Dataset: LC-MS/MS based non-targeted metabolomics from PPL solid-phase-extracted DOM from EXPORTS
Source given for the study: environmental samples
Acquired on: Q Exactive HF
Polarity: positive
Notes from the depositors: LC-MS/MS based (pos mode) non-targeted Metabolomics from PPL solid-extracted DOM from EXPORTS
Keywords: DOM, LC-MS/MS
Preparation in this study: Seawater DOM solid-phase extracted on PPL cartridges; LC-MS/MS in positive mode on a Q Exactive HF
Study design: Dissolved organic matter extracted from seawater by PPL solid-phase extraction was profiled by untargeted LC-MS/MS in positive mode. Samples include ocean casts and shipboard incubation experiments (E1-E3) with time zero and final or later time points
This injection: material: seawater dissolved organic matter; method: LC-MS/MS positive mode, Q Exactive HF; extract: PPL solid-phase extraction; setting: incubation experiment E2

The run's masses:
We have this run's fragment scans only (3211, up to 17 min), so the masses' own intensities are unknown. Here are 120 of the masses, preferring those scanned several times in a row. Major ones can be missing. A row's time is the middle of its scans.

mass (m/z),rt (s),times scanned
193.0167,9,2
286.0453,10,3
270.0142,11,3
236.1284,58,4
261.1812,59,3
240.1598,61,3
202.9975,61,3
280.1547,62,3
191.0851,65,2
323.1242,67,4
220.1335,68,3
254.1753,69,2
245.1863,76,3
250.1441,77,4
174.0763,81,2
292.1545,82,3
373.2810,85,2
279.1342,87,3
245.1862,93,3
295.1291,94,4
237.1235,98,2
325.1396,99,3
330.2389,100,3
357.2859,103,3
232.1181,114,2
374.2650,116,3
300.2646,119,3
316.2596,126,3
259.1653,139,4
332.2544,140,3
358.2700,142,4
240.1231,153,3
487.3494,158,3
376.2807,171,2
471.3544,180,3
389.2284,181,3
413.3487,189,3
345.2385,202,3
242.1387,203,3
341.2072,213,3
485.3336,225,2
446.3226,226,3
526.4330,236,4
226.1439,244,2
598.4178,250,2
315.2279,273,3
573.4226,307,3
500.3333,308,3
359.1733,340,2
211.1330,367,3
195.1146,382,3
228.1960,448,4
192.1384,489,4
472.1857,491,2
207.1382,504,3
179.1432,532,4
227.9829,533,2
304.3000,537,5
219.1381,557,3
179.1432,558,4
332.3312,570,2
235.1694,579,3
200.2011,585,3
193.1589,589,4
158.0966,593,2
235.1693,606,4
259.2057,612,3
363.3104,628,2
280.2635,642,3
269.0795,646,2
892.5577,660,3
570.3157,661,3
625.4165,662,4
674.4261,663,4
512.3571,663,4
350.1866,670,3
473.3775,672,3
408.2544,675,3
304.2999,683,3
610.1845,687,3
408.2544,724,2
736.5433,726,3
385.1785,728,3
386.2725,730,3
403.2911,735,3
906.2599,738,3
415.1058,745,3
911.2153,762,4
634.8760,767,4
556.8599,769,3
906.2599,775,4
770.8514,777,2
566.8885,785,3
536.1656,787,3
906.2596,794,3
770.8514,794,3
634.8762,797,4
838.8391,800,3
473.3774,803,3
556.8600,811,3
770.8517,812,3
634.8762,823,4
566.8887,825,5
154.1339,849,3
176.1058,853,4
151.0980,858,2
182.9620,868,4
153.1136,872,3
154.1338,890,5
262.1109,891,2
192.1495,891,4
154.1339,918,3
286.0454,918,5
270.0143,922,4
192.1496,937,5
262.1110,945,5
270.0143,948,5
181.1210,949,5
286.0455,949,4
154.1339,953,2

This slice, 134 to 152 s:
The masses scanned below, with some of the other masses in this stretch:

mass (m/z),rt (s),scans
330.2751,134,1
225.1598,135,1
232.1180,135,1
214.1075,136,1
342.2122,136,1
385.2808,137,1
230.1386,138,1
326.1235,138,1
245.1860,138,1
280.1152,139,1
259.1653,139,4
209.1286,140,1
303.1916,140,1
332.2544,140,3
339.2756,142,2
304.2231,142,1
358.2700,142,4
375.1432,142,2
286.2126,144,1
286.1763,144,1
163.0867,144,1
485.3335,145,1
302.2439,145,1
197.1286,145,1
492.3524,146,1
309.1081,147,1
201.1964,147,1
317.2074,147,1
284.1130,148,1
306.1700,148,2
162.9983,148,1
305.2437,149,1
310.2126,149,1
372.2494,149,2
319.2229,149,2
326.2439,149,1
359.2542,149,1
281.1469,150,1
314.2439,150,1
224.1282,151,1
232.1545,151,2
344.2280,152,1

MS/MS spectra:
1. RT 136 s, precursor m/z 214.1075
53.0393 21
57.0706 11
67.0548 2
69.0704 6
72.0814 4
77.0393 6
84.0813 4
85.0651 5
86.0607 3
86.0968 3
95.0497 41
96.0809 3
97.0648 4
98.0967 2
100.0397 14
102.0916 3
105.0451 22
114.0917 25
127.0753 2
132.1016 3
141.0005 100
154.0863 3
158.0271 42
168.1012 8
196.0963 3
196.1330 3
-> Ion formula C10H16NO4+; adduct and structure open. A better scan would help confirm this. Much of the strong signal is not assigned to this ion.

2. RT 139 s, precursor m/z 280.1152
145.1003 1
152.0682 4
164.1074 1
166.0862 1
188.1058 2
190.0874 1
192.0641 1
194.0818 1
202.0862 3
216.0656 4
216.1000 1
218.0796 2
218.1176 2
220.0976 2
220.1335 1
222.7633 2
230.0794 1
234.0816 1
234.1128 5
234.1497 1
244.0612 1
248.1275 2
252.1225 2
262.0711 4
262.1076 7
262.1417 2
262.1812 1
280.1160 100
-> Best ion formula, uncertain: C12H19NNaO5+. This ion alone may not settle the call.

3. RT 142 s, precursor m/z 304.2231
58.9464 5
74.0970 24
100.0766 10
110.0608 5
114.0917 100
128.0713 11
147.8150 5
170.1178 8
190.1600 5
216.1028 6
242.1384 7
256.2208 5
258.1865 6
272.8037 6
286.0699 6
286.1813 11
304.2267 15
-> Ion formula C14H30N3O4+; adduct and structure open. This ion alone may not settle the call. Estimated probability 0.91.
Fragment ions:
- 304.2267 precursor
- 190.1600 C13H20N+
- 170.1178 C9H16NO2+ loss of C5H14N2O2
- 128.0713 C6H10NO2+ loss of C8H20N2O2
- 114.0917 C6H12NO+ loss of C8H18N2O3
- 110.0608 C6H8NO+
- 100.0766 C5H10NO+
- 74.0970 C4H12N+

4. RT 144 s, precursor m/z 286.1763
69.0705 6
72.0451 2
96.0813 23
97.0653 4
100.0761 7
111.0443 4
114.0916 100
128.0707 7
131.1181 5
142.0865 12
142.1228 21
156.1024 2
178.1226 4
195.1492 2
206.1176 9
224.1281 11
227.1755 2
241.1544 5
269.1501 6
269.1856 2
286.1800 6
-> Ion formula C13H24N3O4+; adduct and structure open. Estimated probability 0.98.
Fragment ions:
- 286.1800 precursor
- 269.1501 C13H21N2O4+ loss of NH3
- 224.1281 C12H18NO3+ loss of CH6N2O
- 206.1176 C12H16NO2+
- 178.1226 C11H16NO+ loss of C2H8N2O3
- 142.1228 C8H16NO+ loss of C5H8N2O3
- 142.0865 C7H12NO2+ loss of C6H12N2O2
- 131.1181 C6H15N2O+ loss of C7H9NO3
- 128.0707 C6H10NO2+ loss of C7H14N2O2
- 114.0916 C6H12NO+ loss of C7H12N2O3
- 100.0761 C5H10NO+ loss of C8H14N2O3
- 96.0813 C6H10N+ loss of C7H14N2O4
- 69.0705 C5H9+

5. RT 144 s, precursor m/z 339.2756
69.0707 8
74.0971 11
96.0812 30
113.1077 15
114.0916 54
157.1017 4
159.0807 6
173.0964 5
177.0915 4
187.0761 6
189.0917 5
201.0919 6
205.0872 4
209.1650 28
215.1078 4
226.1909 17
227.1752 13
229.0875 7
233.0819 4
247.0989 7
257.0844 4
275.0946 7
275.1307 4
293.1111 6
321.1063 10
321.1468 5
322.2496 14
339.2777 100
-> Best ion formula, uncertain: C18H35N4O2+. Estimated probability 0.84.
Fragment ions:
- 339.2777 precursor
- 322.2496 C18H32N3O2+ loss of NH3
- 209.1650 C12H21N2O+ loss of C6H14N2O
- 177.0915 C11H13O2+
- 173.0964 C12H13O+
- 159.0807 C11H11O+
- 157.1017 C12H13+
- 114.0916 C6H12NO+
- 113.1077 C6H13N2+
- 96.0812 C6H10N+
- 74.0971 C4H12N+
- 69.0707 C5H9+

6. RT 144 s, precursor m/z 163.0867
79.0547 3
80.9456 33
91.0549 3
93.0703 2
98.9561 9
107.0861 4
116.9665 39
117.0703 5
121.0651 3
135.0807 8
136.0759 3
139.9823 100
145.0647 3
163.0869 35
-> Best ion formula, uncertain: C9H11N2O+. Much of the strong signal is not assigned to this ion.

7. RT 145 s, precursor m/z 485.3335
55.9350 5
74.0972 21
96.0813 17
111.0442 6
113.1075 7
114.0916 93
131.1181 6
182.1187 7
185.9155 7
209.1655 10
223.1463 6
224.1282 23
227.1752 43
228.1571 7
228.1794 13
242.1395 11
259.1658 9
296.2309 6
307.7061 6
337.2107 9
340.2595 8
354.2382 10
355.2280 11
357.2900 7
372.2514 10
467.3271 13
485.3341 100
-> Ion C24H45N4O6+, likely [M+H]+ of C24H44N4O6; structure open. Estimated probability 0.83.
Fragment ions:
- 485.3341 precursor
- 372.2514 C18H34N3O5+ loss of C6H11NO
- 340.2595 C18H34N3O3+ loss of C6H11NO3
- 259.1658 C12H23N2O4+
- 242.1395 C12H20NO4+
- 227.1752 C12H23N2O2+
- 224.1282 C12H18NO3+
- 209.1655 C12H21N2O+
- 182.1187 C10H16NO2+
- 131.1181 C6H15N2O+
- 114.0916 C6H12NO+
- 113.1075 C6H13N2+
- 111.0442 C6H7O2+
- 96.0813 C6H10N+
- 74.0972 C4H12N+

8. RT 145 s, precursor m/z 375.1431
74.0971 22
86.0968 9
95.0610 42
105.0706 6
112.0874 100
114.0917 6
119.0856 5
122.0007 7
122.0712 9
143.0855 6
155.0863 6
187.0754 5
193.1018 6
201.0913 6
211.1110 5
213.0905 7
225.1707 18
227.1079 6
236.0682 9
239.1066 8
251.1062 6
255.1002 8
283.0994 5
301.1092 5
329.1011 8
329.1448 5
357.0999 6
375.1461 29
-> By mass alone: 155.0863 C12H11+, 143.0855 C11H11+, 122.0712 C6H8N3+, 119.0856 C9H11+, 114.0917 C6H12NO+, 112.0874 C5H10N3+, 105.0706 C8H9+, 95.0610 C5H7N2+, 86.0968 C5H12N+, 74.0971 C4H12N+.

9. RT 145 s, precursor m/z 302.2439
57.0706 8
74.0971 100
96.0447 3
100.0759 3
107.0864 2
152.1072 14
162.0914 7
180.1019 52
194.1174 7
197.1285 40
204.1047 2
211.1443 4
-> By mass alone: 152.1072 C9H14NO+, 74.0971 C4H12N+, 57.0706 C4H9+.

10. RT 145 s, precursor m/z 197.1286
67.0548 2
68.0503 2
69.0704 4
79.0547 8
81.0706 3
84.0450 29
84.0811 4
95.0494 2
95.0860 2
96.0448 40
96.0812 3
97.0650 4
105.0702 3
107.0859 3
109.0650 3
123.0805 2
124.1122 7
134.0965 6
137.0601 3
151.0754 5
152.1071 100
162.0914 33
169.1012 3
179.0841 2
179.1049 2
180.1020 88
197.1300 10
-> Ion formula C10H17N2O2+; adduct and structure open. Estimated probability 1.00.
Fragment ions:
- 197.1300 precursor
- 180.1020 C10H14NO2+ loss of NH3
- 162.0914 C10H12NO+ loss of H2O + NH3
- 152.1071 C9H14NO+ loss of CH3NO
- 151.0754 C9H11O2+ loss of CH6N2
- 134.0965 C9H12N+ loss of CH5NO2
- 124.1122 C8H14N+ loss of C2H3NO2
- 96.0448 C5H6NO+ loss of C5H11NO
- 84.0450 C4H6NO+ loss of C6H11NO
- 79.0547 C6H7+ loss of C4H10N2O2
- 69.0704 C5H9+ loss of C5H8N2O2

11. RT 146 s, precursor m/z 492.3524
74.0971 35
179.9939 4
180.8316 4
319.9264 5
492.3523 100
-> Ion C24H47N5NaO4+, likely [M+Na]+ of C24H47N5O4; structure open. This ion alone may not settle the call. Estimated probability 0.77.
Fragment ions:
- 492.3523 precursor
- 74.0971 C4H12N+

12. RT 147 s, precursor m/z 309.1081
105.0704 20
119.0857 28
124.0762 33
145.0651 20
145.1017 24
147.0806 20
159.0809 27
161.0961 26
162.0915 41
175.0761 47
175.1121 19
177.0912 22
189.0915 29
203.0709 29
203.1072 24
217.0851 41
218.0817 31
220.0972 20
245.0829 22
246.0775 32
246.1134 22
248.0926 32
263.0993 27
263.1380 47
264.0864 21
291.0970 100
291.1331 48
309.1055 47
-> Ion C14H17N2O6+, likely [M+H]+ of C14H16N2O6; structure open. A better scan would help confirm this. Estimated probability 0.72.
Fragment ions:
- 248.0926 C13H14NO4+ loss of CH3NO2
- 246.0775 C13H12NO4+ loss of CH5NO2
- 220.0972 C12H14NO3+ loss of C2H3NO3
- 218.0817 C12H12NO3+ loss of C2H5NO3
- 203.1072 C13H15O2+ loss of CH2N2O4
- 203.0709 C12H11O3+ loss of C2H6N2O3
- 189.0915 C12H13O2+ loss of C2H4N2O4
- 177.0912 C11H13O2+ loss of C3H4N2O4
- 175.1121 C12H15O+ loss of C2H2N2O5
- 175.0761 C11H11O2+ loss of C3H6N2O4
- 162.0915 C10H12NO+ loss of C4H5NO5
- 161.0961 C11H13O+ loss of C3H4N2O5
- 159.0809 C11H11O+ loss of C3H6N2O5
- 147.0806 C10H11O+ loss of C4H6N2O5
- 145.1017 C11H13+ loss of C3H4N2O6
- 145.0651 C10H9O+ loss of C4H8N2O5
- 124.0762 C7H10NO+ loss of C7H7NO5
- 119.0857 C9H11+ loss of C5H6N2O6
- 105.0704 C8H9+

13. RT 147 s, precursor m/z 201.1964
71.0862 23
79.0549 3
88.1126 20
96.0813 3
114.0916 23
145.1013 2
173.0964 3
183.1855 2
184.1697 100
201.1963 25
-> Ion C11H25N2O+, likely [M+H]+ of C11H24N2O; structure open. Estimated probability 1.00.
Fragment ions:
- 201.1963 precursor
- 184.1697 C11H22NO+ loss of NH3
- 114.0916 C6H12NO+ loss of C5H13N
- 88.1126 C5H14N+ loss of C6H11NO
- 71.0862 C5H11+ loss of C6H14N2O
Structure candidates for C11H24N2O [M+H]+, most likely first:
- 0.23 6-amino-N-(2-methylbutyl)hexanamide, CCC(C)CNC(=O)CCCCCN
- 0.08 6-amino-N-(3-methylbutyl)hexanamide, CC(C)CCNC(=O)CCCCCN
- 0.69 something else

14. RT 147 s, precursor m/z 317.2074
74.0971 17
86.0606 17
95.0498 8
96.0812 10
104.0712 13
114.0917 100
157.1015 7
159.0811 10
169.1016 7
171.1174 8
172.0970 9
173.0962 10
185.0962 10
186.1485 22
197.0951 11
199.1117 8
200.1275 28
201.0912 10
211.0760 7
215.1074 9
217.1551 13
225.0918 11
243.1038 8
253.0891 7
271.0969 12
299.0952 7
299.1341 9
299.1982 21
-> Ion C15H29N2O5+, likely [M+H]+ of C15H28N2O5; structure open. Estimated probability 0.86.
Fragment ions:
- 299.1982 C15H27N2O4+ loss of H2O
- 217.1551 C10H21N2O3+ loss of C5H8O2
- 199.1117 C14H15O+
- 185.0962 C13H13O+
- 173.0962 C12H13O+
- 172.0970 C8H14NO3+ loss of C7H15NO2
- 171.1174 C13H15+
- 169.1016 C13H13+
- 159.0811 C11H11O+
- 157.1015 C12H13+
- 114.0917 C6H12NO+
- 104.0712 C4H10NO2+
- 96.0812 C6H10N+
- 95.0498 C6H7O+
- 86.0606 C4H8NO+
- 74.0971 C4H12N+
Structure candidates for C15H28N2O5 [M+H]+, most likely first:
- 0.12 CC(C)(C)OC(=O)NCCCCCC(=O)NCCCC(=O)O
- 0.88 something else

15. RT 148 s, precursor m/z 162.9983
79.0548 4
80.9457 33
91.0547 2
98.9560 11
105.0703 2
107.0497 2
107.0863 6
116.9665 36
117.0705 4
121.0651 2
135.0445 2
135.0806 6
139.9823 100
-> Reads as inorganic or metal-containing ion. A better scan would help confirm this. Estimated probability 0.78.

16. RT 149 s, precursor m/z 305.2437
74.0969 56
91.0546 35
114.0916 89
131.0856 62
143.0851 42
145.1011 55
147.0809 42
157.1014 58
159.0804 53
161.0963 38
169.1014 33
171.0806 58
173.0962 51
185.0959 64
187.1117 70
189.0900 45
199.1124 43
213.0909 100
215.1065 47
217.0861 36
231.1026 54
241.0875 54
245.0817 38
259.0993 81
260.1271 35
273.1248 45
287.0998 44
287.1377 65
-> Best ion formula, uncertain: C15H33N2O4+. A better scan would help confirm this.

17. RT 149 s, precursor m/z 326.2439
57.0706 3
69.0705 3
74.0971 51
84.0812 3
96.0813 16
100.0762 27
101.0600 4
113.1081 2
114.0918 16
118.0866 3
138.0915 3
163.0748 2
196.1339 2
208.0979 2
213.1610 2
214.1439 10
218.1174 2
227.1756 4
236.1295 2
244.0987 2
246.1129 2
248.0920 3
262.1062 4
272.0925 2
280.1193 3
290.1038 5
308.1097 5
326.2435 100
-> Ion formula C17H32N3O3+; adduct and structure open. Estimated probability 0.91.
Fragment ions:
- 326.2435 precursor
- 227.1756 C12H23N2O2+ loss of C5H9NO
- 214.1439 C11H20NO3+ loss of C6H12N2
- 138.0915 C8H12NO+ loss of C9H20N2O2
- 118.0866 C5H12NO2+
- 114.0918 C6H12NO+
- 101.0600 C5H9O2+
- 100.0762 C5H10NO+
- 96.0813 C6H10N+
- 84.0812 C5H10N+
- 74.0971 C4H12N+
- 69.0705 C5H9+
- 57.0706 C4H9+

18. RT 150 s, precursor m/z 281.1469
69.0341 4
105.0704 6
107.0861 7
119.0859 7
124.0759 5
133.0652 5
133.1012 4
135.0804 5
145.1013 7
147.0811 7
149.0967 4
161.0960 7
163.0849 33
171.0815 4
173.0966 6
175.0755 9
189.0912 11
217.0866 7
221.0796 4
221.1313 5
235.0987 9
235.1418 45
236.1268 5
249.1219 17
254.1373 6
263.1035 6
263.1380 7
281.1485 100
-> Ion C12H22N2NaO4+, likely [M+Na]+ of C12H22N2O4; structure open. This ion alone may not settle the call. Estimated probability 0.73.
Fragment ions:
- 281.1485 precursor
- 263.1380 C12H20N2NaO3+ loss of H2O
- 254.1373 C11H21NNaO4+ loss of HCN
- 249.1219 C11H18N2NaO3+ loss of CH4O
- 236.1268 C11H19NNaO3+ loss of CH3NO
- 235.1418 C11H20N2NaO2+ loss of CH2O2
- 221.0796 C10H14NaO4+ loss of C2H8N2
- 189.0912 C12H13O2+
- 175.0755 C11H11O2+
- 163.0849 C7H12N2NaO+ loss of C5H10O3
- 161.0960 C11H13O+
- 149.0967 C10H13O+
- 147.0811 C10H11O+
- 145.1013 C11H13+
- 135.0804 C9H11O+
- 133.1012 C10H13+
- 133.0652 C9H9O+
- 124.0759 C7H10NO+ loss of C5H12NNaO3
- 119.0859 C9H11+
- 107.0861 C8H11+ loss of C4H11N2NaO4
- 105.0704 C8H9+
- 69.0341 C4H5O+

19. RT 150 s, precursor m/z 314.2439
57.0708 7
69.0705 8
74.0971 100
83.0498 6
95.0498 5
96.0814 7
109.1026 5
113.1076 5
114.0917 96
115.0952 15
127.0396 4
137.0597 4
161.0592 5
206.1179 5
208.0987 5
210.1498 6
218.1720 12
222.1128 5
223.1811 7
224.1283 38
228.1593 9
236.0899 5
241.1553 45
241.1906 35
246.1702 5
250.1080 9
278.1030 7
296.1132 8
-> Best ion formula, uncertain: C16H32N3O3+. Estimated probability 0.55.
Fragment ions:
- 241.1553 C12H21N2O3+ loss of C4H11N
- 228.1593 C12H22NO3+ loss of C4H10N2
- 223.1811 C13H23N2O+ loss of C3H9NO2
- 210.1498 C12H20NO2+ loss of C4H12N2O
- 137.0597 C8H9O2+
- 127.0396 C6H7O3+ loss of C10H25N3
- 114.0917 C6H12NO+
- 113.1076 C6H13N2+
- 96.0814 C6H10N+
- 95.0498 C6H7O+
- 83.0498 C5H7O+
- 74.0971 C4H12N+
- 69.0705 C5H9+
- 57.0708 C4H9+

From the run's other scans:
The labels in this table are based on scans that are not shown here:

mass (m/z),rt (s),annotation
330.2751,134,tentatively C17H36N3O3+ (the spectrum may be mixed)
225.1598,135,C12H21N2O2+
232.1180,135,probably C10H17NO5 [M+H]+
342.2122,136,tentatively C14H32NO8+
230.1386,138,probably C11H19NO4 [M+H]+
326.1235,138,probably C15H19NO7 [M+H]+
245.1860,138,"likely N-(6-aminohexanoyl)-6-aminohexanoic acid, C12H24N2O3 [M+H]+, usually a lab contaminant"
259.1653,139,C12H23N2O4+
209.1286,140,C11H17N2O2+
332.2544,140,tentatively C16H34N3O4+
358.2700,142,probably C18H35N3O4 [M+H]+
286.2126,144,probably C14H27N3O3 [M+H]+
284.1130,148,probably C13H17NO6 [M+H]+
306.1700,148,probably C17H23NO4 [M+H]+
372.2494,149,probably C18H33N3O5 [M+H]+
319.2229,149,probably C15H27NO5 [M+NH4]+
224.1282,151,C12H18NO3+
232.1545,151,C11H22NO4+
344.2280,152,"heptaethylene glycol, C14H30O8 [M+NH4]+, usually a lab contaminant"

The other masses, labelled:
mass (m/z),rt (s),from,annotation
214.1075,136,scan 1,probably C10H16NO4+ (the spectrum may be mixed)
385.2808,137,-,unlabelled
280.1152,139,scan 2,tentatively C12H19NNaO5+
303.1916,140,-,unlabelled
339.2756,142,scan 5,tentatively C18H35N4O2+
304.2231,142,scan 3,probably C14H30N3O4+
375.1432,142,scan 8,unlabelled
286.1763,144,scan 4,C13H24N3O4+
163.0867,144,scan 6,tentatively C9H11N2O+ (the spectrum may be mixed)
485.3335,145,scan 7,probably C24H44N4O6 [M+H]+
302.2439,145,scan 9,unlabelled
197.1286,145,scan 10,C10H17N2O2+
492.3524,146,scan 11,probably C24H47N5O4 [M+Na]+
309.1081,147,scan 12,probably C14H16N2O6 [M+H]+
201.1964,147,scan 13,probably C11H24N2O [M+H]+
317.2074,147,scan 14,probably C15H28N2O5 [M+H]+
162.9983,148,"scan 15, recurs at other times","probably an inorganic or metal-containing ion (perhaps background, or a peak's tail)"
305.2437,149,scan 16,tentatively C15H33N2O4+
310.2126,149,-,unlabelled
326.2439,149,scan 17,C17H32N3O3+
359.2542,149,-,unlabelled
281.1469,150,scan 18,probably C12H22N2O4 [M+Na]+
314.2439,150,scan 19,tentatively C16H32N3O3+